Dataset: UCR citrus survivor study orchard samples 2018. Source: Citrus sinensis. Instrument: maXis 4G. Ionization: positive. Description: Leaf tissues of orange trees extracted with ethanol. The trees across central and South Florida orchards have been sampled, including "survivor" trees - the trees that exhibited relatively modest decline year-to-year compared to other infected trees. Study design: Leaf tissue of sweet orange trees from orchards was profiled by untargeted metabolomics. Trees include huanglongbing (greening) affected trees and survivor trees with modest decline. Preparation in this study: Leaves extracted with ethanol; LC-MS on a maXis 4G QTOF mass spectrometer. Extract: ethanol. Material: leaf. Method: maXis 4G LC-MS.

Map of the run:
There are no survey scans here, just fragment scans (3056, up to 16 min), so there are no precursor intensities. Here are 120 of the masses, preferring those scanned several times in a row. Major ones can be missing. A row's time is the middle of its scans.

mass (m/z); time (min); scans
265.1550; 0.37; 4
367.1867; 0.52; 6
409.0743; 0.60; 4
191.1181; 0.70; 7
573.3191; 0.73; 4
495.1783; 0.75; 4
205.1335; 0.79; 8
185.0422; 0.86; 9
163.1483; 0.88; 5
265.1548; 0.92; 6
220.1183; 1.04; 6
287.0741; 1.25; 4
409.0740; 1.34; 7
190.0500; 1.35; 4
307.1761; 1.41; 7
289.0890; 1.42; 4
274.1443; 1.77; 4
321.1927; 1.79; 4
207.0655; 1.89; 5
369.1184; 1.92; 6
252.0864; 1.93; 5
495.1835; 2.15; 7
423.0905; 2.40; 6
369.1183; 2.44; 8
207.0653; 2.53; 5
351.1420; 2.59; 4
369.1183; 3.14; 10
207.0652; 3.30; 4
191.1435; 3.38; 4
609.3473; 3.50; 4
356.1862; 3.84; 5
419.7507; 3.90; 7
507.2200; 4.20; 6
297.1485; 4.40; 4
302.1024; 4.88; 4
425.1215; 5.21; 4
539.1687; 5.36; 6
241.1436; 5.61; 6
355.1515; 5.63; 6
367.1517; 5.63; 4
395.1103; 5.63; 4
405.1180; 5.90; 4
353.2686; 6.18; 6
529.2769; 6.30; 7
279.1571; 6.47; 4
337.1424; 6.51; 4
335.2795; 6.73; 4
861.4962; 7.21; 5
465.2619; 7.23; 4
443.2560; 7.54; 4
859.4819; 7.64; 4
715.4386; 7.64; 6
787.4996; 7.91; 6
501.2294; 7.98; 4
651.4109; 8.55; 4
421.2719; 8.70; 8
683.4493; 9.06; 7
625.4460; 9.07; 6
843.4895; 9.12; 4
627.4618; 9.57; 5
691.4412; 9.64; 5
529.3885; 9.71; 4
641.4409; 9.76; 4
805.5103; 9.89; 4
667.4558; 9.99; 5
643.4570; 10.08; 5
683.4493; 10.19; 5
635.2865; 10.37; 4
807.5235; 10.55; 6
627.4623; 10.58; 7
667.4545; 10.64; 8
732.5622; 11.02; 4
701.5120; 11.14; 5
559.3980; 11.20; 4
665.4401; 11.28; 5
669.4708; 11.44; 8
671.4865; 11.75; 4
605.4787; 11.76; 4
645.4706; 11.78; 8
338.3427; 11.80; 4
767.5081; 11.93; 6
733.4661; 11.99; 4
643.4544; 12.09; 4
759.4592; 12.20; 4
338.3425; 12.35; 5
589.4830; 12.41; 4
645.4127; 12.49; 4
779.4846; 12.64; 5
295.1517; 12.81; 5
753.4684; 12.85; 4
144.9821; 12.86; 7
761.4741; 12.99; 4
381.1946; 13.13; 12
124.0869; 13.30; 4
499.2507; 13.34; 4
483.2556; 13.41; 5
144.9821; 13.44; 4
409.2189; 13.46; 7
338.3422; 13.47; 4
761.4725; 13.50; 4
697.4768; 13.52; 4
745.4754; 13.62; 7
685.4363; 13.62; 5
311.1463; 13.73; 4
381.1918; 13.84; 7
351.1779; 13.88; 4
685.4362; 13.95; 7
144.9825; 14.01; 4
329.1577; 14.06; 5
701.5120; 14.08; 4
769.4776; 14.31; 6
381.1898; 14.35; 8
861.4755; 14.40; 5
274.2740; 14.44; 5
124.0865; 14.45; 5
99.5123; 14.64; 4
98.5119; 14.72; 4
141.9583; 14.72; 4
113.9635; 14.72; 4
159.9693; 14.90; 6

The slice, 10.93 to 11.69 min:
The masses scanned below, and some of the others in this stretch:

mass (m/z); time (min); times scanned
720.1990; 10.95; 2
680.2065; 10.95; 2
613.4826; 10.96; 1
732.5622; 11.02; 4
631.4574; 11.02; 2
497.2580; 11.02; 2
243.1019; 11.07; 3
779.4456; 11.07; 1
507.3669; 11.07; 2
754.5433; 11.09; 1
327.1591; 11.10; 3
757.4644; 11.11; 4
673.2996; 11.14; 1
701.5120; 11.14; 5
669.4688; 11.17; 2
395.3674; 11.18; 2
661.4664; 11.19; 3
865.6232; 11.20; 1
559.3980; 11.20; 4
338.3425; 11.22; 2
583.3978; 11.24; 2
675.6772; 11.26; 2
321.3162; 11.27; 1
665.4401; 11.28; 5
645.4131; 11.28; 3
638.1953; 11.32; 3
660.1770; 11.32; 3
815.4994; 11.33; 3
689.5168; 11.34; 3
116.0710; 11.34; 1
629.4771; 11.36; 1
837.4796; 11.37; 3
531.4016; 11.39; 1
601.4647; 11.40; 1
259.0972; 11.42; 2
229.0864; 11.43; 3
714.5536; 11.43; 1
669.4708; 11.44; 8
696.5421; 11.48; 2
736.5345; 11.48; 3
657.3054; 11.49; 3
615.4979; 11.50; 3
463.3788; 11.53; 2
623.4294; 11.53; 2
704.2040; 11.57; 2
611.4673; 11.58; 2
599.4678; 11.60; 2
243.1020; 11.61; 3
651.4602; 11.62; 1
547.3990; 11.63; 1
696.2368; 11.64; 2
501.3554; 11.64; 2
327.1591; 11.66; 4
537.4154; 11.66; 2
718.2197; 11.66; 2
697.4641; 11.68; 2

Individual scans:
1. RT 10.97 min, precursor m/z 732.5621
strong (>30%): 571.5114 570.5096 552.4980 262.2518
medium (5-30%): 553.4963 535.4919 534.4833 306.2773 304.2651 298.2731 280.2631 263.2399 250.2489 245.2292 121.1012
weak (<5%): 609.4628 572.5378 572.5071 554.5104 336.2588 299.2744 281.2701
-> C40H78NO10+; most likely C40H77NO10 as [M+H]+. No structure assigned. (p = 0.96). Likely class: Sphingolipids.
Peak assignments: 571.5114 = C38H67O3+ | 570.5096 = C34H68NO5+ | 553.4963 = C38H65O2+ | 552.4980 = C34H66NO4+ | 306.2773 = C20H36NO+ | 304.2651 = C20H34NO+ | 298.2731 = C18H36NO2+ | 280.2631 = C18H34NO+ | 262.2518 = C18H32N+ | 121.1012 = C9H13+

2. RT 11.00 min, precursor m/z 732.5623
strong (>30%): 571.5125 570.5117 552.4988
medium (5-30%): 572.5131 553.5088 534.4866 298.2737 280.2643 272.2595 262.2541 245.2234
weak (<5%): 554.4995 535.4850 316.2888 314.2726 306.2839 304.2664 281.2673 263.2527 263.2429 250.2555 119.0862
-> C40H78NO10+; most likely C40H77NO10 as [M+H]+. No structure assigned. (p = 0.96).
Peak assignments: 570.5117 = C34H68NO5+ | 552.4988 = C34H66NO4+ | 534.4866 = C34H64NO3+ | 298.2737 = C18H36NO2+ | 280.2643 = C18H34NO+ | 272.2595 = C16H34NO2+ | 262.2541 = C18H32N+

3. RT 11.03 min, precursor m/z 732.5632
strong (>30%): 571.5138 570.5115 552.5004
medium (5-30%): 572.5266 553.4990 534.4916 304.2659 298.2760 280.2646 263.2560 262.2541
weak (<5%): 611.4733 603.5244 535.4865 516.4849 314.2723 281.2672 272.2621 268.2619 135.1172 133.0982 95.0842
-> C40H78NO10+; most likely C40H77NO10 as [M+H]+. No structure assigned. (p = 0.95).
Peak assignments: 572.5266 = C34H70NO5+ | 570.5115 = C34H68NO5+ | 553.4990 = C38H65O2+ | 552.5004 = C34H66NO4+ | 280.2646 = C18H34NO+ | 262.2541 = C18H32N+

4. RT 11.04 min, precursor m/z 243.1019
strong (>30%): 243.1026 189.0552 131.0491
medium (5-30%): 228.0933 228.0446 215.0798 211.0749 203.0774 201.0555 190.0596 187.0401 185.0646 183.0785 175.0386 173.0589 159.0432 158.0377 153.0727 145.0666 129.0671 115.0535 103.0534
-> Ion formula C15H15O3+; adduct and structure open. (p = 1.00).
Peak assignments: 243.1026 = precursor | 211.0749 = C14H11O2+ (CH4O lost) | 201.0555 = C12H9O3+ (C3H6 lost) | 189.0552 = C11H9O3+ (C4H6 lost) | 175.0386 = C10H7O3+ (C5H8 lost) | 173.0589 = C11H9O2+ (C4H6O lost) | 159.0432 = C10H7O2+ (C5H8O lost) | 131.0491 = C9H7O+ | 115.0535 = C9H7+ | 103.0534 = C8H7+

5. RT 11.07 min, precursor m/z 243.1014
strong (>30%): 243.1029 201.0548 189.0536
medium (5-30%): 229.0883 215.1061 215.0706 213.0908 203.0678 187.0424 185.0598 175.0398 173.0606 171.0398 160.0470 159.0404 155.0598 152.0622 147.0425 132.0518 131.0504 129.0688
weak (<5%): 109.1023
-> Ion formula C15H15O3+; adduct and structure open. (p = 1.00). Likely class: Coumarins and derivatives.
Peak assignments: 243.1029 = precursor | 215.1061 = C14H15O2+ (CO lost) | 215.0706 = C13H11O3+ (C2H4 lost) | 213.0908 = C14H13O2+ (CH2O lost) | 201.0548 = C12H9O3+ (C3H6 lost) | 189.0536 = C11H9O3+ (C4H6 lost) | 185.0598 = C12H9O2+ (C3H6O lost) | 175.0398 = C10H7O3+ (C5H8 lost) | 173.0606 = C11H9O2+ (C4H6O lost)

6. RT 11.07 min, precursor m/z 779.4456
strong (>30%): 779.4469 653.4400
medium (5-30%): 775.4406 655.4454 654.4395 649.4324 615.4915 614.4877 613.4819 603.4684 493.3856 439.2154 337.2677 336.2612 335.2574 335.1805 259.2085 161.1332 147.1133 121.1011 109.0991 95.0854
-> Low-mass fragments fit 161.1332 C12H17+, 121.1011 C9H13+, 95.0854 C7H11+.

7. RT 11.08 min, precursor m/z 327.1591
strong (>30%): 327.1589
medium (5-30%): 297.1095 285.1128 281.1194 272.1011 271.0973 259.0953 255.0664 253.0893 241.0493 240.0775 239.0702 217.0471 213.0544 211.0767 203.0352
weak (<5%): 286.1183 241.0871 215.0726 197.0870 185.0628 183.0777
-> C20H23O4+; most likely C20H22O4 as [M+H]+. No structure assigned. (p = 0.95).
Peak assignments: 327.1589 = precursor | 285.1128 = C17H17O4+ (C3H6 lost) | 271.0973 = C16H15O4+ (C4H8 lost) | 259.0953 = C15H15O4+ (C5H8 lost) | 255.0664 = C15H11O4+ (C5H12 lost) | 241.0871 = C15H13O3+ (C5H10O lost) | 241.0493 = C14H9O4+ (C6H14 lost) | 240.0775 = C15H12O3+• | 239.0702 = C15H11O3+ (C5H12O lost) | 213.0544 = C13H9O3+
Ranked candidates for C20H22O4 [M+H]+: Dentatin, C=CC(C)(C)c1c2c(c(OC)c3ccc(=O)oc13)C=CC(C)(C)O2: 0.29 | C=CC(C)(C)c1c(OC)c2c(c3ccc(=O)oc13)OC(C)(C)C=C2: 0.17 | other: 0.54

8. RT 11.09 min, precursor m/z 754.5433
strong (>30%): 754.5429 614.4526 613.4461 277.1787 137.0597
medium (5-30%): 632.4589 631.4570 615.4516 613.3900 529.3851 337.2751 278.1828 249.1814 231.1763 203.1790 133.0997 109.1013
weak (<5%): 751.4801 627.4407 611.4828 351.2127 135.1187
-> Comes out with scan 1, and the two masses fit one molecule, C40H77NO10, as [M+H]+ there and [M+Na]+ here. A weak lead: HexCer 34:1;O4, C40H77NO10, [M+Na]+. This scan alone may not settle the call. (p = 0.67).
Peak assignments: 754.5429 = precursor | 631.4570 = C38H63O7+ | 614.4526 = C38H62O6+• | 613.4461 = C38H61O6+ | 613.3900 = C31H58NaO10+ | 337.2751 = C21H37O3+ | 249.1814 = C14H26NaO2+ | 203.1790 = C15H23+ | 137.0597 = C8H9O2+ | 109.1013 = C8H13+

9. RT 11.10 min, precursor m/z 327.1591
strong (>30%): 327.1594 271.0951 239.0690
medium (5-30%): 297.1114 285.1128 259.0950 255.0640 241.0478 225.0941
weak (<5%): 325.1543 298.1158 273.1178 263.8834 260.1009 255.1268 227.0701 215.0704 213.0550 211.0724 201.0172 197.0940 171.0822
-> C20H23O4+; most likely C20H22O4 as [M+H]+. No structure assigned. (p = 0.92).
Peak assignments: 297.1114 = C18H17O4+ (C2H6 lost) | 285.1128 = C17H17O4+ (C3H6 lost) | 271.0951 = C16H15O4+ (C4H8 lost) | 259.0950 = C15H15O4+ (C5H8 lost) | 255.0640 = C15H11O4+ (C5H12 lost) | 239.0690 = C15H11O3+ (C5H12O lost) | 227.0701 = C14H11O3+ | 215.0704 = C13H11O3+ | 213.0550 = C13H9O3+
Ranked candidates for C20H22O4 [M+H]+: Dentatin, C=CC(C)(C)c1c2c(c(OC)c3ccc(=O)oc13)C=CC(C)(C)O2: 0.29 | C=CC(C)(C)c1c(OC)c2c(c3ccc(=O)oc13)OC(C)(C)C=C2: 0.17 | other: 0.54

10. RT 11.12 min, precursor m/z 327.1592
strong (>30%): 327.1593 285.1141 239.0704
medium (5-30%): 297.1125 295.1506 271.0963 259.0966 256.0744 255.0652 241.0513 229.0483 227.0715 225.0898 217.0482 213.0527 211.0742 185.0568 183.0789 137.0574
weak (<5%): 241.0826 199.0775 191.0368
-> C20H23O4+; most likely C20H22O4 as [M+H]+. No structure assigned. (p = 0.95).
Peak assignments: 327.1593 = precursor | 297.1125 = C18H17O4+ (C2H6 lost) | 271.0963 = C16H15O4+ (C4H8 lost) | 259.0966 = C15H15O4+ (C5H8 lost) | 256.0744 = C15H12O4+• | 255.0652 = C15H11O4+ (C5H12 lost) | 239.0704 = C15H11O3+ (C5H12O lost) | 229.0483 = C13H9O4+ (C7H14 lost) | 227.0715 = C14H11O3+ | 225.0898 = C15H13O2+ | 211.0742 = C14H11O2+
Ranked candidates for C20H22O4 [M+H]+: Dentatin, C=CC(C)(C)c1c2c(c(OC)c3ccc(=O)oc13)C=CC(C)(C)O2: 0.29 | C=CC(C)(C)c1c(OC)c2c(c3ccc(=O)oc13)OC(C)(C)C=C2: 0.17 | other: 0.54

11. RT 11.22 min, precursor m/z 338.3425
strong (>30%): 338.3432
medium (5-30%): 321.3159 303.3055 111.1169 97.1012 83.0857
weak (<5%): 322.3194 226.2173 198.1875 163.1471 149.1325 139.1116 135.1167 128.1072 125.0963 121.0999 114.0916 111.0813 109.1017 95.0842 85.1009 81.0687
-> Lipid FA 22:1 amide (C22H43NO, [M+H]+), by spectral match.
Peak assignments: 338.3432 = precursor | 321.3159 = C22H41O+ (NH3 lost) | 303.3055 = C22H39+ (H2O + NH3 lost) | 226.2173 = C14H28NO+ | 163.1471 = C12H19+ | 149.1325 = C11H17+ | 139.1116 = C9H15O+ | 135.1167 = C10H15+ | 128.1072 = C7H14NO+ | 125.0963 = C8H13O+ | 114.0916 = C6H12NO+ | 111.1169 = C8H15+ | 111.0813 = C7H11O+ | 109.1017 = C8H13+ | 97.1012 = C7H13+ | 85.1009 = C6H13+ | 83.0857 = C6H11+

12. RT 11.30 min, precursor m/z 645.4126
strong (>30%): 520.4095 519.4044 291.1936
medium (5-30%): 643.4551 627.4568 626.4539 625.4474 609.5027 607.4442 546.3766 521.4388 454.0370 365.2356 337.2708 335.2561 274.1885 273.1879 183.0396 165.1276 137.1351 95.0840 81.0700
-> Low-mass fragments fit 165.1276 C11H17O+, 81.0700 C6H9+.

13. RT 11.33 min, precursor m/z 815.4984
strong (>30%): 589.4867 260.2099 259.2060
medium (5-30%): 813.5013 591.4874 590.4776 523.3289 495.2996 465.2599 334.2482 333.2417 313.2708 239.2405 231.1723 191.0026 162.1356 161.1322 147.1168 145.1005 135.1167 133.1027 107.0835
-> Tentative composition C43H75O12S+. (p = 0.54).
Peak assignments: 589.4867 = C34H69O5S+ | 495.2996 = C24H47O8S+ | 334.2482 = C21H34O3+• | 333.2417 = C21H33O3+ | 259.2060 = C18H27O+ | 161.1322 = C12H17+ | 147.1168 = C11H15+ | 145.1005 = C11H13+ | 135.1167 = C10H15+

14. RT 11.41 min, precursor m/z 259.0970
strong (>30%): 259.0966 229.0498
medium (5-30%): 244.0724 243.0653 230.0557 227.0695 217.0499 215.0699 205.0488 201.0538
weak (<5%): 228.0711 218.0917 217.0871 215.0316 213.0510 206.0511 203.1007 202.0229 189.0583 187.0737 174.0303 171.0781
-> C15H15O4+; most likely C15H14O4 as [M+H]+. No structure assigned. (p = 0.88).
Peak assignments: 259.0966 = precursor | 244.0724 = C14H12O4+• | 243.0653 = C14H11O4+ (CH4 lost) | 229.0498 = C13H9O4+ (C2H6 lost) | 227.0695 = C14H11O3+ (CH4O lost) | 217.0871 = C13H13O3+ (C2H2O lost) | 217.0499 = C12H9O4+ (C3H6 lost) | 215.0699 = C13H11O3+ (C2H4O lost) | 205.0488 = C11H9O4+ (C4H6 lost) | 201.0538 = C12H9O3+ (C3H6O lost)
Ranked candidates for C15H14O4 [M+H]+: Xanthoxyletin, COc1c2c(cc3oc(=O)ccc13)OC(C)(C)C=C2: 0.24 | 5-Methoxyseselin, COc1cc2c(c3oc(=O)ccc13)C=CC(C)(C)O2: 0.07 | other: 0.69

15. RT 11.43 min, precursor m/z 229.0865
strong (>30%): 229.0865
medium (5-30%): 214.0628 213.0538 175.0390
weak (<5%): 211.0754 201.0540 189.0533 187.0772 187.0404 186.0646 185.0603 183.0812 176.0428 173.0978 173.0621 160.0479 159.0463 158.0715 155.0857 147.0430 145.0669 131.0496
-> C14H13O3+; most likely C14H12O3 as [M+H]+. No structure assigned. (p = 0.96).
Peak assignments: 229.0865 = precursor | 214.0628 = C13H10O3+• | 213.0538 = C13H9O3+ (CH4 lost) | 211.0754 = C14H11O2+ (H2O lost) | 201.0540 = C12H9O3+ (C2H4 lost) | 185.0603 = C12H9O2+ (C2H4O lost) | 183.0812 = C13H11O+ (CH2O2 lost) | 175.0390 = C10H7O3+ (C4H6 lost) | 155.0857 = C12H11+ (C2H2O3 lost) | 131.0496 = C9H7O+ (C5H6O2 lost)
Ranked candidates for C14H12O3 [M+H]+: Seselin, CC1(C)C=Cc2c(ccc3ccc(=O)oc23)O1: 0.19 | Xanthyletin, CC1(C)C=Cc2cc3ccc(=O)oc3cc2O1: 0.11 | other: 0.70

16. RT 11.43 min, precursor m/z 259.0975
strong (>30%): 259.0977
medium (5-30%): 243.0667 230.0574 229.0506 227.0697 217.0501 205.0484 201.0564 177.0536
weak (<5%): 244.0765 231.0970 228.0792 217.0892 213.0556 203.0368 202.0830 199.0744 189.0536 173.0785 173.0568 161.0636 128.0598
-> Ion formula C15H15O4+; adduct and structure open. (p = 1.00).
Peak assignments: 259.0977 = precursor | 230.0574 = C13H10O4+• | 229.0506 = C13H9O4+ (C2H6 lost) | 227.0697 = C14H11O3+ (CH4O lost) | 217.0501 = C12H9O4+ (C3H6 lost) | 213.0556 = C13H9O3+ (C2H6O lost) | 205.0484 = C11H9O4+ (C4H6 lost) | 199.0744 = C13H11O2+ (C2H4O2 lost) | 189.0536 = C11H9O3+ (C4H6O lost) | 177.0536 = C10H9O3+ (C5H6O lost)

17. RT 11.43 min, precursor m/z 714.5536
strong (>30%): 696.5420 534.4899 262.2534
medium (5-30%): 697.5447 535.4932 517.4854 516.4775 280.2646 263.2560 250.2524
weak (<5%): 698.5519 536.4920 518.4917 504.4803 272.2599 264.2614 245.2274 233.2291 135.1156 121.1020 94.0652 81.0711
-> A weak lead: HexCer 34:2;O3, C40H75NO9, [M+H]+. (p = 0.52).
Peak assignments: 697.5447 = C40H75NO8+• | 696.5420 = C40H74NO8+ (H2O lost) | 534.4899 = C34H64NO3+ | 518.4917 = C34H64NO2+ | 516.4775 = C34H62NO2+ | 280.2646 = C18H34NO+ | 262.2534 = C18H32N+ | 250.2524 = C17H32N+

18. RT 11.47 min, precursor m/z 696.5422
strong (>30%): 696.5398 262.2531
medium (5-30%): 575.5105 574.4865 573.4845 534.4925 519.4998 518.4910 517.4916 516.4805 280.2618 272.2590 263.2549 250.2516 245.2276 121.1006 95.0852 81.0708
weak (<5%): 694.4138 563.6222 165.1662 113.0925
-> Elutes with scan 17, and together they fit one molecule, C40H75NO9, as [M+H]+ there and [M+H-H2O]+ here. The ion is then C40H74NO8+.
Peak assignments: 696.5398 = precursor | 573.4845 = C37H65O4+ | 518.4910 = C34H64NO2+ | 280.2618 = C18H34NO+ | 272.2590 = C16H34NO2+ | 262.2531 = C18H32N+ | 250.2516 = C17H32N+ | 245.2276 = C18H29+ | 121.1006 = C9H13+ | 95.0852 = C7H11+ | 81.0708 = C6H9+

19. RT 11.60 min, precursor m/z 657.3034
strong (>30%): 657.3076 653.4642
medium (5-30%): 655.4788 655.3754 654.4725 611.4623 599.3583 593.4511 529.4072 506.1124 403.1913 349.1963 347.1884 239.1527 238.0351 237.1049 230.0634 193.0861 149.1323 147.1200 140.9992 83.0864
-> Low-mass fragments fit 149.1323 C11H17+, 83.0864 C6H11+.

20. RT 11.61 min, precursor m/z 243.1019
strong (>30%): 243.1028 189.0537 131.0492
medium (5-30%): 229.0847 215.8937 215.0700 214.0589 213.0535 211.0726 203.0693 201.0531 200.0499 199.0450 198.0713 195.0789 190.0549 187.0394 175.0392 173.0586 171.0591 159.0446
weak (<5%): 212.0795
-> Ion formula C15H15O3+; adduct and structure open. (p = 1.00).
Peak assignments: 243.1028 = precursor | 229.0847 = C14H13O3+ (CH2 lost) | 215.0700 = C13H11O3+ (C2H4 lost) | 213.0535 = C13H9O3+ (C2H6 lost) | 203.0693 = C12H11O3+ (C3H4 lost) | 189.0537 = C11H9O3+ (C4H6 lost) | 187.0394 = C11H7O3+ (C4H8 lost) | 175.0392 = C10H7O3+ (C5H8 lost) | 159.0446 = C10H7O2+ (C5H8O lost) | 131.0492 = C9H7O+

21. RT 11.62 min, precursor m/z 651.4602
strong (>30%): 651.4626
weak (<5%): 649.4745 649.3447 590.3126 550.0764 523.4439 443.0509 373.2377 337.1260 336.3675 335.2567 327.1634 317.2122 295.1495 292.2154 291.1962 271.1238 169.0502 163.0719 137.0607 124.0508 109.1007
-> Low-mass fragments fit 109.1007 C8H13+.

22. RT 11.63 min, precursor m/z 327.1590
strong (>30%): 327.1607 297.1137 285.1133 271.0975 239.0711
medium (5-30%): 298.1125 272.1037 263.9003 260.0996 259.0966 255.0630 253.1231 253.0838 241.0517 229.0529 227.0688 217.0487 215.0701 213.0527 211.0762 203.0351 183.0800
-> C20H23O4+; most likely C20H22O4 as [M+H]+. No structure assigned. (p = 0.95).
Peak assignments: 327.1607 = precursor | 297.1137 = C18H17O4+ (C2H6 lost) | 285.1133 = C17H17O4+ (C3H6 lost) | 271.0975 = C16H15O4+ (C4H8 lost) | 259.0966 = C15H15O4+ (C5H8 lost) | 253.1231 = C17H17O2+ (C3H6O2 lost) | 239.0711 = C15H11O3+ (C5H12O lost) | 217.0487 = C12H9O4+ | 215.0701 = C13H11O3+ | 211.0762 = C14H11O2+ | 183.0800 = C13H11O+
Ranked candidates for C20H22O4 [M+H]+: Dentatin, C=CC(C)(C)c1c2c(c(OC)c3ccc(=O)oc13)C=CC(C)(C)O2: 0.29 | C=CC(C)(C)c1c(OC)c2c(c3ccc(=O)oc13)OC(C)(C)C=C2: 0.17 | other: 0.54

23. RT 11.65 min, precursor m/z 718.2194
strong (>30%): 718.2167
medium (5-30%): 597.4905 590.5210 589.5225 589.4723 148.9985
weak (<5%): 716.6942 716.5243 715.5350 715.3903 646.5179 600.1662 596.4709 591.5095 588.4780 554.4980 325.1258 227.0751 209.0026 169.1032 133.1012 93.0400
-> Low-mass fragments fit 133.1012 C10H13+.

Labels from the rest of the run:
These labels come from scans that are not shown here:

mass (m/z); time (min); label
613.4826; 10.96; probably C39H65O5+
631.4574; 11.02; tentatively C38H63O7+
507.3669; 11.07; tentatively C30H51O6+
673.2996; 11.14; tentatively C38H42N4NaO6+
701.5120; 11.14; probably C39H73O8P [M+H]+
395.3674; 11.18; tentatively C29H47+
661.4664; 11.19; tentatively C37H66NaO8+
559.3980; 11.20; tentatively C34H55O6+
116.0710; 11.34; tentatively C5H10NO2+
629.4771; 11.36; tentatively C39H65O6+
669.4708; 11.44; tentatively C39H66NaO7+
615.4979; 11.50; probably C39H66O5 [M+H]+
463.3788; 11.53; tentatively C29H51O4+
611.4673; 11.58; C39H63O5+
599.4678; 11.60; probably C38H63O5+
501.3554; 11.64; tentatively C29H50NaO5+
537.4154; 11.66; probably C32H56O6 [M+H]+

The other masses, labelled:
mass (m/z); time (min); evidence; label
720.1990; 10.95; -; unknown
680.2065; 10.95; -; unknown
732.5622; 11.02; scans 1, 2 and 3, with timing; probably [M+H]+ of the molecule that gives 754.5433 (tentatively HexCer 34:1;O4)
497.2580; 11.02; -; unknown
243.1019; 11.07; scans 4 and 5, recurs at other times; C15H15O3+ (perhaps background, or a peak's tail)
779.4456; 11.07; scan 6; unknown
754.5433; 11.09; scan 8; tentatively HexCer 34:1;O4, C40H77NO10 [M+Na]+
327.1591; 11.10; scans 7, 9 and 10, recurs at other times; probably C20H22O4 [M+H]+ (perhaps background, or a peak's tail)
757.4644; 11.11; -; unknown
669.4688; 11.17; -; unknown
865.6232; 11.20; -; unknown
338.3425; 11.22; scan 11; putatively FA 22:1 amide, C22H43NO [M+H]+, usually a lab contaminant
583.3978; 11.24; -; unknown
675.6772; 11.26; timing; probably [2M+H]+ of the molecule that gives 338.3425 (putatively FA 22:1 amide), usually a lab contaminant
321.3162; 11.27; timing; probably [M+H-NH3]+ of the molecule that gives 338.3425 (putatively FA 22:1 amide), usually a lab contaminant
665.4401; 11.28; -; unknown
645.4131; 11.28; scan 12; unknown
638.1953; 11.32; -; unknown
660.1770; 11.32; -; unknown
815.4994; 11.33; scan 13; tentatively C43H75O12S+
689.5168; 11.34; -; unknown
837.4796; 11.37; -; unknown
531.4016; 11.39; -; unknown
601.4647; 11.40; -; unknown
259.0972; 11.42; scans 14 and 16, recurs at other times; probably C15H14O4 [M+H]+ (perhaps background, or a peak's tail)
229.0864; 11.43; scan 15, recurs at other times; probably C14H12O3 [M+H]+ (perhaps background, or a peak's tail)
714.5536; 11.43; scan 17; tentatively HexCer 34:2;O3, C40H75NO9 [M+H]+
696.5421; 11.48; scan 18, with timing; probably [M+H-H2O]+ of the molecule that gives 714.5536 (tentatively HexCer 34:2;O3)
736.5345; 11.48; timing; probably [M+Na]+ of the molecule that gives 714.5536 (tentatively HexCer 34:2;O3)
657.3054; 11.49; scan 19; unknown
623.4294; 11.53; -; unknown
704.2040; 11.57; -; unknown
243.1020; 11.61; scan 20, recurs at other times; C15H15O3+ (perhaps background, or a peak's tail)
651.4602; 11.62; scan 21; unknown
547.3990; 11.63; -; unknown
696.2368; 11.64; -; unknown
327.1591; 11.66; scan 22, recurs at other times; probably C20H22O4 [M+H]+ (perhaps background, or a peak's tail)
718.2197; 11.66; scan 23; unknown
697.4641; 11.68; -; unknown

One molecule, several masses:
- At 11.09 min, 2 masses probably come from one molecule, tentatively HexCer 34:1;O4 (C40H77NO10): 754.5433 [M+Na]+ and 732.5622 [M+H]+.
- At 11.22 min, 3 masses probably come from one molecule, putatively FA 22:1 amide (C22H43NO), usually a lab contaminant: 338.3425 [M+H]+, 675.6772 [2M+H]+ and 321.3162 [M+H-NH3]+.
- At 11.43 min, 3 masses probably come from one molecule, tentatively HexCer 34:2;O3 (C40H75NO9): 714.5536 [M+H]+, 736.5345 [M+Na]+ and 696.5421 [M+H-H2O]+.